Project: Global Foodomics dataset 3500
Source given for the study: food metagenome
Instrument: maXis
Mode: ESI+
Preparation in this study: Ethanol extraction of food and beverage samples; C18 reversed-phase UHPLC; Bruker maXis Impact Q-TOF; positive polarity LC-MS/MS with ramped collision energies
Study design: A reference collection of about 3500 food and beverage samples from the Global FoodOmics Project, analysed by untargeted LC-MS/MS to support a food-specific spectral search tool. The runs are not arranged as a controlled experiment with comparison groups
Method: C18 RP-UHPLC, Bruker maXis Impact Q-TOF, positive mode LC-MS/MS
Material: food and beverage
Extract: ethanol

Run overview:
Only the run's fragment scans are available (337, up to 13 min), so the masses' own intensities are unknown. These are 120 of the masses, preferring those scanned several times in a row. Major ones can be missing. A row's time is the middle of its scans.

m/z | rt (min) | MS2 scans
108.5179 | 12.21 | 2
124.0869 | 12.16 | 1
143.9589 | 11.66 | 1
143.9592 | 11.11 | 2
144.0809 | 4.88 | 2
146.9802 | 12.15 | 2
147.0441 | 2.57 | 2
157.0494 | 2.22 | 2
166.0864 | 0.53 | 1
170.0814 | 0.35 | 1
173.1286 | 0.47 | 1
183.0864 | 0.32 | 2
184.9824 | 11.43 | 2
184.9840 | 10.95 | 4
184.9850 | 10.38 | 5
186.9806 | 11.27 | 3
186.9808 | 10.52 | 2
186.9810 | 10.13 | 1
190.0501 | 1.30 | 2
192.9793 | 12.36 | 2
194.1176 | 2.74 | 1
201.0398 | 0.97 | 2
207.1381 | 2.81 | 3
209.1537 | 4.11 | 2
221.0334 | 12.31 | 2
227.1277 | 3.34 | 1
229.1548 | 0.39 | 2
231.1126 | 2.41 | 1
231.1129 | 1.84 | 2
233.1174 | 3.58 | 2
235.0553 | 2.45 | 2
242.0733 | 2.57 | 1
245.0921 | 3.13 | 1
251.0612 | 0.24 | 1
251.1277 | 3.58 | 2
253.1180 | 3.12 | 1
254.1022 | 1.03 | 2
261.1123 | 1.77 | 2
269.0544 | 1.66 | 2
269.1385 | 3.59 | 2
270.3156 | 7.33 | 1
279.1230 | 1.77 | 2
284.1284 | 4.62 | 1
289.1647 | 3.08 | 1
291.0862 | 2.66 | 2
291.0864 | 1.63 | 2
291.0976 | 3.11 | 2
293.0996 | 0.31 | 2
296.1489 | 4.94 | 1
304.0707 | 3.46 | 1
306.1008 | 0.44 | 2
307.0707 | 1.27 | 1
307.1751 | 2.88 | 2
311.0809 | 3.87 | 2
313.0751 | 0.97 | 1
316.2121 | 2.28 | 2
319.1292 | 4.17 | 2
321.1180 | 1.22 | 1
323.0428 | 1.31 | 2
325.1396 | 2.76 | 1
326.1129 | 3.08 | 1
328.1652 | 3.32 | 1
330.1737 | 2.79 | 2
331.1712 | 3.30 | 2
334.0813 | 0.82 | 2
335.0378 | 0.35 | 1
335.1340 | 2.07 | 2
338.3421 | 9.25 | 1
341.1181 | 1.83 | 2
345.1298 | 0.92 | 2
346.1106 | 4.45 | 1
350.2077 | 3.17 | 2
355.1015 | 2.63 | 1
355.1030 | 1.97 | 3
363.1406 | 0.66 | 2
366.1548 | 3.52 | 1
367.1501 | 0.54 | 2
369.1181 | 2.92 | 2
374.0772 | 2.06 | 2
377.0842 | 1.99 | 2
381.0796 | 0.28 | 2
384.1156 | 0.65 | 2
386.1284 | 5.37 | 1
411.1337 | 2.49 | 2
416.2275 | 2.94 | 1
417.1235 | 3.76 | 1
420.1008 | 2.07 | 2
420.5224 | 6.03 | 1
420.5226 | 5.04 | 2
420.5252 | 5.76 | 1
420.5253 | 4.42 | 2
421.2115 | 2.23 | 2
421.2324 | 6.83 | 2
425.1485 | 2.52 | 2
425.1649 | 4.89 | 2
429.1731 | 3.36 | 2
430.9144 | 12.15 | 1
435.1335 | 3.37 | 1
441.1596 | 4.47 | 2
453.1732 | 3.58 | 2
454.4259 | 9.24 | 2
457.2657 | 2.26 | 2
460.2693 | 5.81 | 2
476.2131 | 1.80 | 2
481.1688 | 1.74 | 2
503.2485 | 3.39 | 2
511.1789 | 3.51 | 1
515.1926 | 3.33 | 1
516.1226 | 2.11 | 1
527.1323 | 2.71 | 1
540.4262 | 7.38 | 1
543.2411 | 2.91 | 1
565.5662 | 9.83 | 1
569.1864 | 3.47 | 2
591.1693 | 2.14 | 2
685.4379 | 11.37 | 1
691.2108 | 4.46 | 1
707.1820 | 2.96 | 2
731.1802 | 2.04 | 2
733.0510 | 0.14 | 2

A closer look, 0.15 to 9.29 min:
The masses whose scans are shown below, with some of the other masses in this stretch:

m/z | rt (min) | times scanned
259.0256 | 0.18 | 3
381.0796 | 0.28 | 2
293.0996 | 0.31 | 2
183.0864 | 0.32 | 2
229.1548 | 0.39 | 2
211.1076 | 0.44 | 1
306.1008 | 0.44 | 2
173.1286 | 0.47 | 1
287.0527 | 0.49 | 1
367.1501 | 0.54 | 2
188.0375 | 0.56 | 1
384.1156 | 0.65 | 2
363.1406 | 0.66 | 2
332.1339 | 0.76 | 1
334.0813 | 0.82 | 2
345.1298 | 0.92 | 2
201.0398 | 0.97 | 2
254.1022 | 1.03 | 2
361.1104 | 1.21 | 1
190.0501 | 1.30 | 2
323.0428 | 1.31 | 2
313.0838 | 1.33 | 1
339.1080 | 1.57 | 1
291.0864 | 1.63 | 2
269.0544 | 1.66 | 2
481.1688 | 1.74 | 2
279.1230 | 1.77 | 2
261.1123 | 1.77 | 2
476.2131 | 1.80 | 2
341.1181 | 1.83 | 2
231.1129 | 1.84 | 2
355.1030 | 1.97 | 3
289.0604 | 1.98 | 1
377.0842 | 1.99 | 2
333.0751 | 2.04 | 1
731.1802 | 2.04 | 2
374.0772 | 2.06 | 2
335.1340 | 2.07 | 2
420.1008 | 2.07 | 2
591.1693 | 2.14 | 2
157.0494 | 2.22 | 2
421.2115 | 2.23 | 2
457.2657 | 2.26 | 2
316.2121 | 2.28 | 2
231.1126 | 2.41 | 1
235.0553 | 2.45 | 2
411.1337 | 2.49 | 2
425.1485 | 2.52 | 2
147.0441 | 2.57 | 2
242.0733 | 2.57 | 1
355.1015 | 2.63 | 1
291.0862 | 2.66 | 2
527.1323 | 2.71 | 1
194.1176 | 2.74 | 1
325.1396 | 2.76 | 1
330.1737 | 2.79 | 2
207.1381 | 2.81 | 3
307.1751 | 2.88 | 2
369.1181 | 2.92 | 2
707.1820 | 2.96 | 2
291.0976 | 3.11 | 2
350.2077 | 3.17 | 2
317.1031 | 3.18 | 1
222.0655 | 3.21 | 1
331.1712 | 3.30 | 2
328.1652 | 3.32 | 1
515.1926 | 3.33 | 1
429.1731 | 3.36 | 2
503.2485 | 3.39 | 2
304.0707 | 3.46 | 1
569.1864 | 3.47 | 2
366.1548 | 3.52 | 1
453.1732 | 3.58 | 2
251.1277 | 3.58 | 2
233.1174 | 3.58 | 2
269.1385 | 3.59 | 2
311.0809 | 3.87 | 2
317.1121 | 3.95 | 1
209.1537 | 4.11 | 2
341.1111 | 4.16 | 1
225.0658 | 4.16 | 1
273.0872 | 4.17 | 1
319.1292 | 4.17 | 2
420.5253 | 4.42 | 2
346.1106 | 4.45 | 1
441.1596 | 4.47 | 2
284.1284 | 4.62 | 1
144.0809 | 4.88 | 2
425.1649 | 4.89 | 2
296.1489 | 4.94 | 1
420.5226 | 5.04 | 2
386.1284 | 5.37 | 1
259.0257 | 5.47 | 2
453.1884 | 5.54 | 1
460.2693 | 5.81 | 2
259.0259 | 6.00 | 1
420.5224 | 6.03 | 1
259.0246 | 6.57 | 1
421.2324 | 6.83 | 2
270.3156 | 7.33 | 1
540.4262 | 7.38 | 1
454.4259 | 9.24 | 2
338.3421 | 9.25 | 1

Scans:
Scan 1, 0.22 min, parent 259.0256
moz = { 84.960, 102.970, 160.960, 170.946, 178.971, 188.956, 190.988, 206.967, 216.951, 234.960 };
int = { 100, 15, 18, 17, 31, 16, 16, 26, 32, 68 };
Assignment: Likely inorganic or metal-containing ion. (p = 0.80)

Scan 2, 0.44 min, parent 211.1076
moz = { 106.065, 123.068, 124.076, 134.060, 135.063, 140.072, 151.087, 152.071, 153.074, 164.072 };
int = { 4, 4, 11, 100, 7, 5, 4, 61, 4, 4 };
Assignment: Tentatively CC(=O)NCc1c(CO)cnc(C)c1O (C10H14N2O3, [M+H]+). (p = 0.62).
Peak assignments:
- m/z 124.076 C7H10NO+ loss of C3H5NO2
- m/z 134.060 C8H8NO+ loss of C2H7NO2
- m/z 151.087 C8H11N2O+ loss of C2H4O2
- m/z 152.071 C8H10NO2+ loss of C2H5NO
Ranked candidates for C10H14N2O3 [M+H]+:
- CC(=O)NCc1c(CO)cnc(C)c1O 0.62
- CC(=O)NCc1c(C)cc(C)n(O)c1=O 0.04
- CC(=O)OCc1cnc(C)c(O)c1CN 0.04
- none of these 0.30

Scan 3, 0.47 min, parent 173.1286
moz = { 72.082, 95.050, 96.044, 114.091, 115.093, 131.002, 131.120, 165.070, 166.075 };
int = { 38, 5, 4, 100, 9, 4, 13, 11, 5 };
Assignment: Best ion formula, uncertain: C8H17N2O2+. This ion alone may not settle the call. (p = 0.72).
Peak assignments:
- m/z 72.082 C4H10N+ loss of C4H7NO2
- m/z 114.091 C6H12NO+ loss of C2H5NO

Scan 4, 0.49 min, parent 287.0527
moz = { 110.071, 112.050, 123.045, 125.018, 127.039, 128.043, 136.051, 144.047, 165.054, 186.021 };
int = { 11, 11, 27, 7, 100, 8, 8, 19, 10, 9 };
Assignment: Fragments with one fitting formula: 127.039 C6H7O3+, 123.045 C7H7O2+, 110.071 C5H8N3+.

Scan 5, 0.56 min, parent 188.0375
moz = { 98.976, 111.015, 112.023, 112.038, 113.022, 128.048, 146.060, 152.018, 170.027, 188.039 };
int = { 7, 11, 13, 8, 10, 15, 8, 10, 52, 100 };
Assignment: Best ion formula, uncertain: C7H10NO3S+. The call may need more than this one scan.

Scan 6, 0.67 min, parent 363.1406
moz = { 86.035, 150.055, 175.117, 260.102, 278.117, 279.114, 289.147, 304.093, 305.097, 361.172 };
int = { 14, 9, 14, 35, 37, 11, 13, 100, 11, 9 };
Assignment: Unknown.

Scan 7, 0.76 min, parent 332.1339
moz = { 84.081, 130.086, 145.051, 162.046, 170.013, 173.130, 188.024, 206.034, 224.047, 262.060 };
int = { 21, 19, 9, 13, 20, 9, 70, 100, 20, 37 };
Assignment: Fragments with one fitting formula: 145.051 C7H5N4+, 130.086 C6H12NO2+, 84.081 C5H10N+.

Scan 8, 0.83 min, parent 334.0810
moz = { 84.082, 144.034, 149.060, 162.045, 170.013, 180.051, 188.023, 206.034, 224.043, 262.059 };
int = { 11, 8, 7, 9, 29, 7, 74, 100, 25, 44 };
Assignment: Likely metal adduct ion. (p = 0.51)

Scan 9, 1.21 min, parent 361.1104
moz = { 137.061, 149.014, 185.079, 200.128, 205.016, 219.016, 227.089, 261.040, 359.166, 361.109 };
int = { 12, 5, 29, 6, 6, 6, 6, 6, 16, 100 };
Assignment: Best ion formula, uncertain: C13H22NaO10+. A better scan would help confirm this.

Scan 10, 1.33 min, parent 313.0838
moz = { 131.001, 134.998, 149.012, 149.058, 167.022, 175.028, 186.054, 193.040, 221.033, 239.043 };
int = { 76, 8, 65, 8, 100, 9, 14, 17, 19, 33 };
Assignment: Likely metal adduct ion. (p = 0.83)

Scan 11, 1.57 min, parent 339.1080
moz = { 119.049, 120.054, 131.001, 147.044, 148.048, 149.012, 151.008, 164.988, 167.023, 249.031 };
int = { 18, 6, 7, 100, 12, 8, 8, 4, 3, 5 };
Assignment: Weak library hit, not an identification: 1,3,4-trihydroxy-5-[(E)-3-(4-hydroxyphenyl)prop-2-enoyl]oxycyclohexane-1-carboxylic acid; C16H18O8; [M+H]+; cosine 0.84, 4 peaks.

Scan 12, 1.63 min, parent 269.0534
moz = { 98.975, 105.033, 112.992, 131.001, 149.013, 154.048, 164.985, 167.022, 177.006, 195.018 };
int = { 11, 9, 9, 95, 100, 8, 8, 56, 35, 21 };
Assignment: Likely metal adduct ion. (p = 0.70)

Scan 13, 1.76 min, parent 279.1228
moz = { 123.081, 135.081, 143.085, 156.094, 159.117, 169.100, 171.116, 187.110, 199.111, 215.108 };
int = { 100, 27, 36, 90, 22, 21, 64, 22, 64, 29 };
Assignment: Likely formula C15H18O5 ([M+H]+, ion C15H19O5+). (p = 0.89).
Peak assignments:
- m/z 123.081 C8H11O+ loss of C7H8O4
- m/z 135.081 C9H11O+ loss of C6H8O4
- m/z 143.085 C11H11+ loss of C4H8O5
- m/z 156.094 C12H12+•
- m/z 159.117 C12H15+ loss of C3H4O5
- m/z 171.116 C13H15+ loss of C2H4O5
- m/z 199.111 C14H15O+ loss of CH4O4

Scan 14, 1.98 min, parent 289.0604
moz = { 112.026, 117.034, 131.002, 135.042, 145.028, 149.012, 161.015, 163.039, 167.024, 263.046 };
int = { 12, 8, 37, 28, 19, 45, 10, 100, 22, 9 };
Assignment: Probably not a sample metabolite as such: calcium adduct ion, CaC10H17O7+. (p = 0.69)

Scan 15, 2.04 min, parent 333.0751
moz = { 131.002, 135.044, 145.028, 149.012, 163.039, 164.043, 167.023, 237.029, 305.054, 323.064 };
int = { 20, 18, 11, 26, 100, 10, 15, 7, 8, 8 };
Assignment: Probably not a sample metabolite as such: calcium adduct ion, CaC8H22N2O7Cl+. (p = 0.52)

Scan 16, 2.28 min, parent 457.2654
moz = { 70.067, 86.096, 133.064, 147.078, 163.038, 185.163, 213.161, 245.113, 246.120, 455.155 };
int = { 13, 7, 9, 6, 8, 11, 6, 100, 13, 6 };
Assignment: Likely formula C21H36N4O7 ([M+H]+, ion C21H37N4O7+). A better scan would help confirm this. (p = 0.92).
Peak assignments:
- m/z 86.096 C5H12N+
- m/z 133.064 C9H9O+
- m/z 245.113 C10H17N2O5+

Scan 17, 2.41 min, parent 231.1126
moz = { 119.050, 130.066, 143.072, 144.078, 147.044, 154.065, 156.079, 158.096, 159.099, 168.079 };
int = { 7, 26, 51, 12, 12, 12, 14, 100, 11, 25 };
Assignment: Tentatively Tetrahydroharman-3-carboxylic acid, CC1NC(C(=O)O)Cc2c1[nH]c1ccccc21 (C13H14N2O2, [M+H]+). The call may need more than this one scan. (p = 0.57).
Peak assignments:
- m/z 119.050 C8H7O+ loss of C5H8N2O
- m/z 130.066 C9H8N+ loss of C4H7NO2
- m/z 143.072 C10H9N+•
- m/z 147.044 C9H7O2+ loss of C4H8N2
- m/z 154.065 C11H8N+ loss of C2H7NO2
- m/z 158.096 C11H12N+ loss of C2H3NO2
Ranked candidates for C13H14N2O2 [M+H]+:
- Tetrahydroharman-3-carboxylic acid, CC1NC(C(=O)O)Cc2c1[nH]c1ccccc21 0.57
- none of these 0.43

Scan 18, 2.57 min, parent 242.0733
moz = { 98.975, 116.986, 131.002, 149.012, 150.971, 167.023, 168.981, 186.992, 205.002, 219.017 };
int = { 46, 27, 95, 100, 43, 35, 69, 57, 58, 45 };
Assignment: Probably not a sample metabolite as such: calcium adduct ion, CaC6H20NO4S+. (p = 0.53)

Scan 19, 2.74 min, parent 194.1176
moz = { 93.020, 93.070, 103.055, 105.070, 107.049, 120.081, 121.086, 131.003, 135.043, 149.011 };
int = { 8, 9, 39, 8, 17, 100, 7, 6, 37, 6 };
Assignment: Tentatively Ethyl L-phenylalanate, CCOC(=O)C(N)Cc1ccccc1 (C11H15NO2, [M+H]+). (p = 0.63).
Peak assignments:
- m/z 93.070 C7H9+ loss of C4H7NO2
- m/z 103.055 C8H7+ loss of C3H9NO2
- m/z 105.070 C8H9+ loss of C3H7NO2
- m/z 107.049 C7H7O+ loss of C4H9NO
- m/z 120.081 C8H10N+ loss of C3H6O2
Ranked candidates for C11H15NO2 [M+H]+:
- Ethyl L-phenylalanate, CCOC(=O)C(N)Cc1ccccc1 0.63
- none of these 0.37

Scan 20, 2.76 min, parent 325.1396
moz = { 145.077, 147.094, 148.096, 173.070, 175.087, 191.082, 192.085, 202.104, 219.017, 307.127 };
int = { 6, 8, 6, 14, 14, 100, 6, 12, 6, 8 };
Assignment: Tentatively Quinoxalinedione + 2Methyl +, Cc1cc2[nH]c(=O)c(=O)n(CC(O)C(O)C(O)CO)c2cc1C (C15H20N2O6, [M+H]+). A better scan would help confirm this. (p = 0.51).
Peak assignments:
- m/z 145.077 C9H9N2+ loss of C6H12O6
- m/z 148.096 C6H14NO3+ loss of C9H7NO3
- m/z 173.070 C10H9N2O+ loss of C5H12O5
- m/z 175.087 C10H11N2O+ loss of C5H10O5
- m/z 191.082 C10H11N2O2+ loss of C5H10O4
Ranked candidates for C15H20N2O6 [M+H]+:
- Quinoxalinedione + 2Methyl +, Cc1cc2[nH]c(=O)c(=O)n(CC(O)C(O)C(O)CO)c2cc1C 0.51
- none of these 0.49

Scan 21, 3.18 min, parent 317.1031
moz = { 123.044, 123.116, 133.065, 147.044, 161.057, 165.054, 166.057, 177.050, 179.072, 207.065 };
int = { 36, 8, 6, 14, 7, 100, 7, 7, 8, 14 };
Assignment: Likely formula C17H16O6 ([M+H]+, ion C17H17O6+). (p = 0.85).
Peak assignments:
- m/z 123.044 C7H7O2+ loss of C10H10O4
- m/z 133.065 C9H9O+ loss of C8H8O5
- m/z 147.044 C9H7O2+ loss of C8H10O4
- m/z 165.054 C9H9O3+ loss of C8H8O3
- m/z 207.065 C11H11O4+ loss of C6H6O2

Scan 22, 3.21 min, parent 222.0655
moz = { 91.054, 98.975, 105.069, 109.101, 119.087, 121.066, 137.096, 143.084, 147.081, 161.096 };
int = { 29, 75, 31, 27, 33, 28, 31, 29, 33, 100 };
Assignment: Fragments with one fitting formula: 91.054 C7H7+.

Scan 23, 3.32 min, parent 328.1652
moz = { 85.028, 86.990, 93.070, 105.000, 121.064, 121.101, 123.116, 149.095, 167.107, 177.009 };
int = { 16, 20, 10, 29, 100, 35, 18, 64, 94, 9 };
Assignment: Fragments with one fitting formula: 167.107 C10H15O2+, 123.116 C9H15+, 121.101 C9H13+, 93.070 C7H9+, 85.028 C4H5O2+. Candidate ion formulas, none certain: C18H22N3O3+, score 0.27.

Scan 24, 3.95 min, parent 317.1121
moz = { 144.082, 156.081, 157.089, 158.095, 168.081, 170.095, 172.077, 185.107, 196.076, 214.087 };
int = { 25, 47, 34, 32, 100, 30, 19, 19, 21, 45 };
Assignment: Probably not a sample metabolite as such: calcium adduct ion, CaC10H21N4O5+. (p = 0.52)

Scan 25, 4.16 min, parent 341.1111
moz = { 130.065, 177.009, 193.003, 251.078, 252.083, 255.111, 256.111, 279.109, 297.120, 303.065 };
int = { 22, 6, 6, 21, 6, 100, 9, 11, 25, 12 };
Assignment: Likely formula C16H18N2O5 ([M+Na]+, ion C16H18N2NaO5+). (p = 0.90).
Peak assignments:
- m/z 130.065 C9H8N+
- m/z 251.078 C12H13NO5+•
- m/z 255.111 C13H16N2NaO2+ loss of C3H2O3
- m/z 297.120 C15H18N2NaO3+ loss of CO2
Ranked candidates for C16H18N2O5 [M+Na]+:
- CCOC(=O)C(Cc1c[nH]c2ccccc12)NC(=O)CC(=O)O (in silico) 0.22
- none of these 0.78

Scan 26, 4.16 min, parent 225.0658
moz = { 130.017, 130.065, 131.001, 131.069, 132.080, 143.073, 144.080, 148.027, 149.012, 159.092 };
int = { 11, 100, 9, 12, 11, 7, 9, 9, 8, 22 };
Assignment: Fragments with one fitting formula: 130.065 C9H8N+. Candidate ion formulas, none certain: C13H9N2O2+, score 0.60.

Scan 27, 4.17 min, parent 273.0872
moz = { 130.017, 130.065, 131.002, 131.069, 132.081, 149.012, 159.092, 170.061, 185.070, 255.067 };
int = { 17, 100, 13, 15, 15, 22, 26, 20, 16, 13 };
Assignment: Candidate ion formulas, none certain: C14H13N2O4+, score 0.60. If right, neutral C14H12N2O4, [M+H]+. Assuming C14H13N2O4+: peaks explained: 170.061 C11H8NO+, 159.092 C10H11N2+, 132.081 C9H10N+, 130.065 C9H8N+.

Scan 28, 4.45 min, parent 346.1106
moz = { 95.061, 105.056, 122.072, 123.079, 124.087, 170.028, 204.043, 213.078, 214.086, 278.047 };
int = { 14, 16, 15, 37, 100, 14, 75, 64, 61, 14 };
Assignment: Neutral losses: C5H8 to 278.047. Fragments with one fitting formula: 124.087 C6H10N3+, 122.072 C6H8N3+, 95.061 C5H7N2+.

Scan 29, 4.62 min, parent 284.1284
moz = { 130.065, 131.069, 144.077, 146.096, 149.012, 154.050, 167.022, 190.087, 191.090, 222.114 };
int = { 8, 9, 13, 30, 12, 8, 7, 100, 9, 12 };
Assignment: Candidate ion formulas, none certain: C17H18NO3+, score 0.85. Assuming C17H18NO3+: fragment formulas: 190.087 C11H12NO2+, 154.050 C7H8NO3+, 146.096 C10H12N+, 130.065 C9H8N+.

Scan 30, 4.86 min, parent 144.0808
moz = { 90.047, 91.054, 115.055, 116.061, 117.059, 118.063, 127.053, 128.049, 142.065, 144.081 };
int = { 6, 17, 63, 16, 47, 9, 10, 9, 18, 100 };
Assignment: The ion is C10H10N+.

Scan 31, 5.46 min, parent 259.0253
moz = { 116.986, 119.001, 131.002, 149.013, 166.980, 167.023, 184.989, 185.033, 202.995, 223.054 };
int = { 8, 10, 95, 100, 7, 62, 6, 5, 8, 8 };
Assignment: Likely metal adduct ion. (p = 0.82)

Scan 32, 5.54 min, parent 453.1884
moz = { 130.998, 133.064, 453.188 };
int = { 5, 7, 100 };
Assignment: The ion is C24H30NaO7+. This ion alone may not settle the call.

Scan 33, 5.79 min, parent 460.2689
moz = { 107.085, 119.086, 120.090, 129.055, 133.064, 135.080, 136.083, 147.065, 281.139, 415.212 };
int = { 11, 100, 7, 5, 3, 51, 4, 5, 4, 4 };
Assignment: Fragments with one fitting formula: 147.065 C6H11O4+, 135.080 C9H11O+, 119.086 C9H11+, 107.085 C8H11+. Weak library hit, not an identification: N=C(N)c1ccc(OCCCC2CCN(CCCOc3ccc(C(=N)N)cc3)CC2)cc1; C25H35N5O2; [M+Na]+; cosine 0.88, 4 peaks.

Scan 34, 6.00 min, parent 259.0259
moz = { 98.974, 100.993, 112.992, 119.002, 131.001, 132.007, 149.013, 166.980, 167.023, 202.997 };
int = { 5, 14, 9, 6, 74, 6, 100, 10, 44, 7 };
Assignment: Likely metal adduct ion. (p = 0.82)

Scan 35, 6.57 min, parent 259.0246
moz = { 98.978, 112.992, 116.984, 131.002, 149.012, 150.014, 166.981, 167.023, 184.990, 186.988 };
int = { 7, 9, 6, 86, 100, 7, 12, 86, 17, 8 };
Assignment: Likely metal adduct ion. (p = 0.82)

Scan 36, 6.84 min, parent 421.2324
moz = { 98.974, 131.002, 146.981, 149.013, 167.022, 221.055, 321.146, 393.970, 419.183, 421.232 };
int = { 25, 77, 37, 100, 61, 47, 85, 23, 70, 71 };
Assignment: The ion is C18H39NaO7P+. A better scan would help confirm this.

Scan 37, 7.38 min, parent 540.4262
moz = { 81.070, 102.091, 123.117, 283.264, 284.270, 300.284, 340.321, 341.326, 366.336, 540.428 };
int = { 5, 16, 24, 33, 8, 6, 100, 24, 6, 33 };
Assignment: Likely formula C31H57NO6 ([M+H]+, ion C31H58NO6+). (p = 0.81).
Peak assignments:
- m/z 81.070 C6H9+
- m/z 102.091 C5H12NO+
- m/z 123.117 C9H15+
- m/z 283.264 C18H35O2+
- m/z 340.321 C21H42NO2+
- m/z 366.336 C23H44NO2+ loss of C8H14O4
- m/z 540.428 precursor
Ranked candidates for C31H57NO6 [M+H]+:
- CCCCCCCCCCCCCCCC(=O)OCCN1C(C)(C)CC(OC(=O)CCC(=O)O)CC1(C)C (in silico) 0.23
- none of these 0.77

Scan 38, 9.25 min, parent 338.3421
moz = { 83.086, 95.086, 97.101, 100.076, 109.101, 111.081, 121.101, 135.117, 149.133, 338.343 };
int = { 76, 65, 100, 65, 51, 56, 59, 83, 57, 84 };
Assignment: Likely formula C22H43NO ([M+H]+, ion C22H44NO+). (p = 0.96).
Peak assignments:
- m/z 83.086 C6H11+
- m/z 95.086 C7H11+
- m/z 97.101 C7H13+
- m/z 100.076 C5H10NO+
- m/z 109.101 C8H13+
- m/z 111.081 C7H11O+
- m/z 121.101 C9H13+
- m/z 135.117 C10H15+
- m/z 149.133 C11H17+
- m/z 338.343 precursor

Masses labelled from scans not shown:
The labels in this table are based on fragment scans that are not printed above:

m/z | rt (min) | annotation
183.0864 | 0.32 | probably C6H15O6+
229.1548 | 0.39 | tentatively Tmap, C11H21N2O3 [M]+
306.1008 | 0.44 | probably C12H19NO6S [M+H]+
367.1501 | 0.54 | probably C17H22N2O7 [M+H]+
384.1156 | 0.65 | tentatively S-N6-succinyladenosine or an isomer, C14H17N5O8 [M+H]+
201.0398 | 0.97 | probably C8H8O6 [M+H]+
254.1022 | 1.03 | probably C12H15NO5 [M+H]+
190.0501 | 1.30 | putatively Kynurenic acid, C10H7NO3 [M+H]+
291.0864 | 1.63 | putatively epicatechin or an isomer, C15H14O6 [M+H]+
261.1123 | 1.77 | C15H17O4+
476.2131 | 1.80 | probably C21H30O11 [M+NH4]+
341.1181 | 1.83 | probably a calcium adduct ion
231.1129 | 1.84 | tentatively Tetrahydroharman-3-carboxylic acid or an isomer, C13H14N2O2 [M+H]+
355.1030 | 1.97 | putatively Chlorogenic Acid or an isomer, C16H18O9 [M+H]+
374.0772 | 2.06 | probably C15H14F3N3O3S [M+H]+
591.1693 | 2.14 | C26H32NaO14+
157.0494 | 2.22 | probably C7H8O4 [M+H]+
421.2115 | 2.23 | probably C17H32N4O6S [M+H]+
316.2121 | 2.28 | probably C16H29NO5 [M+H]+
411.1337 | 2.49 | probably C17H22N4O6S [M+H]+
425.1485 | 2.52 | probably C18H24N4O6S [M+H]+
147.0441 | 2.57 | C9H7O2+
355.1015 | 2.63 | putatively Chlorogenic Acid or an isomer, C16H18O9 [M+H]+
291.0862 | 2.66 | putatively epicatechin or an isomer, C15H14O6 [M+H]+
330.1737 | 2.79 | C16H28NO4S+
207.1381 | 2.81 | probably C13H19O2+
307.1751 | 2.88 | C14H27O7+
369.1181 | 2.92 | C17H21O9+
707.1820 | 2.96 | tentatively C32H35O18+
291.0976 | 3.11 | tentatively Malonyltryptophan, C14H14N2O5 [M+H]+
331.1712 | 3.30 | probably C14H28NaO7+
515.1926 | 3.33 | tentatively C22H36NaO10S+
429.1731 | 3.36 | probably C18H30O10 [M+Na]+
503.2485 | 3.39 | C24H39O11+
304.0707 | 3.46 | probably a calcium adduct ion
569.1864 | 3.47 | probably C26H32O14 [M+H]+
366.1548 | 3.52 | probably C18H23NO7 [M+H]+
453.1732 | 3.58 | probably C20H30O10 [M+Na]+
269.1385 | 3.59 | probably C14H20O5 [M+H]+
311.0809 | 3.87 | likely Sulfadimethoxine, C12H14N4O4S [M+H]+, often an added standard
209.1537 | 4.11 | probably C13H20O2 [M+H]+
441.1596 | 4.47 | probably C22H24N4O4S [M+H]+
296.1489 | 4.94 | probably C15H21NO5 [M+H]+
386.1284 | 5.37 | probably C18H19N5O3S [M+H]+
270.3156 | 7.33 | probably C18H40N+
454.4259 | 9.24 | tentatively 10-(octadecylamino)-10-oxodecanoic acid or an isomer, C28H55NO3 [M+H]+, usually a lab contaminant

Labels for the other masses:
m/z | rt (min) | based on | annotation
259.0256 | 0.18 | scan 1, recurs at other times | probably an inorganic or metal-containing ion (perhaps background, or a peak's tail)
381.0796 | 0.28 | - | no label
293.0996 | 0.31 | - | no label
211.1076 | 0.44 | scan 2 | tentatively CC(=O)NCc1c(CO)cnc(C)c1O, C10H14N2O3 [M+H]+
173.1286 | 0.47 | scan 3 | tentatively C8H17N2O2+
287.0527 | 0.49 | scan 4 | no label
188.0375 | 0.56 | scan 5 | tentatively C7H10NO3S+
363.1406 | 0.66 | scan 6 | no label
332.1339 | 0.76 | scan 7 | no label
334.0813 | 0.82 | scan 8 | probably a metal adduct ion
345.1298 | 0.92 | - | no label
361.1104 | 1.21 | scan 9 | tentatively C13H22NaO10+
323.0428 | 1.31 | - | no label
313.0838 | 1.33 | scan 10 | probably a metal adduct ion
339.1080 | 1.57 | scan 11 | no label
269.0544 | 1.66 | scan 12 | probably a metal adduct ion
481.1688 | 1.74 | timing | probably [M+Na]+ of the molecule that gives 476.2131 (C21H30O11)
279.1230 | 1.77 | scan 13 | probably C15H18O5 [M+H]+
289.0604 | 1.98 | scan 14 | probably a calcium adduct ion
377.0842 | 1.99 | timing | probably [M+Na]+ of the molecule that gives 355.1030 (putatively Chlorogenic Acid or an isomer)
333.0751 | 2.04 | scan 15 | probably a calcium adduct ion
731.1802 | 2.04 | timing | probably [2M+Na]+ of the molecule that gives 355.1030 (putatively Chlorogenic Acid or an isomer)
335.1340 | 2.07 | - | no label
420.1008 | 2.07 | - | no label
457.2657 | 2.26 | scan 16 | probably C21H36N4O7 [M+H]+
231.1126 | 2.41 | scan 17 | tentatively Tetrahydroharman-3-carboxylic acid, C13H14N2O2 [M+H]+
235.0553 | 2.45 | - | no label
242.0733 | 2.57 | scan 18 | probably a calcium adduct ion
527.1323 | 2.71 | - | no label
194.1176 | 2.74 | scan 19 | tentatively Ethyl L-phenylalanate, C11H15NO2 [M+H]+
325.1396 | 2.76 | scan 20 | tentatively Quinoxalinedione + 2Methyl +, C15H20N2O6 [M+H]+
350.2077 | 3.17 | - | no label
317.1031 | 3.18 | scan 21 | probably C17H16O6 [M+H]+
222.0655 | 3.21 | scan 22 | no label
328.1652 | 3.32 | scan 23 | no label
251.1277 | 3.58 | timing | probably [M+H-H2O]+ of the molecule that gives 269.1385 (C14H20O5)
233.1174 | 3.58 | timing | probably [M+H-2H2O]+ of the molecule that gives 269.1385 (C14H20O5)
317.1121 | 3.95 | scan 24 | probably a calcium adduct ion
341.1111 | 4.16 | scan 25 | probably C16H18N2O5 [M+Na]+
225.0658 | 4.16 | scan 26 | no label
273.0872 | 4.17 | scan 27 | no label
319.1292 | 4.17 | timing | probably [M+H]+ of the molecule that gives 341.1111 (C16H18N2O5)
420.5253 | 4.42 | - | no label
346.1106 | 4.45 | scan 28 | no label
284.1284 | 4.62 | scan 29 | no label
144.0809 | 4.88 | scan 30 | probably C10H10N+
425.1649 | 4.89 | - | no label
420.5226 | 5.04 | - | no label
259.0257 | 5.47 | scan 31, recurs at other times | probably a metal adduct ion (perhaps background, or a peak's tail)
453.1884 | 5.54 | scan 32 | probably C24H30NaO7+
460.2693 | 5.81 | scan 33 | no label
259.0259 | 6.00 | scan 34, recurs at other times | probably a metal adduct ion (perhaps background, or a peak's tail)
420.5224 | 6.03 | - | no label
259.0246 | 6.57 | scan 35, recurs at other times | probably a metal adduct ion (perhaps background, or a peak's tail)
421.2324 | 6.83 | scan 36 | probably C18H39NaO7P+
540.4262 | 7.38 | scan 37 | probably C31H57NO6 [M+H]+
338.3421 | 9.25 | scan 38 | probably C22H43NO [M+H]+

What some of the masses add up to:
- At 1.80 min, 2 masses probably come from one molecule, C21H30O11: 476.2131 [M+NH4]+ and 481.1688 [M+Na]+.
- At 1.97 min, 3 masses probably come from one molecule, putatively Chlorogenic Acid or an isomer (C16H18O9): 355.1030 [M+H]+, 377.0842 [M+Na]+ and 731.1802 [2M+Na]+.
- At 3.59 min, 3 masses probably come from one molecule, C14H20O5: 269.1385 [M+H]+, 251.1277 [M+H-H2O]+ and 233.1174 [M+H-2H2O]+.
- At 4.16 min, 2 masses probably come from one molecule, C16H18N2O5: 341.1111 [M+Na]+ and 319.1292 [M+H]+.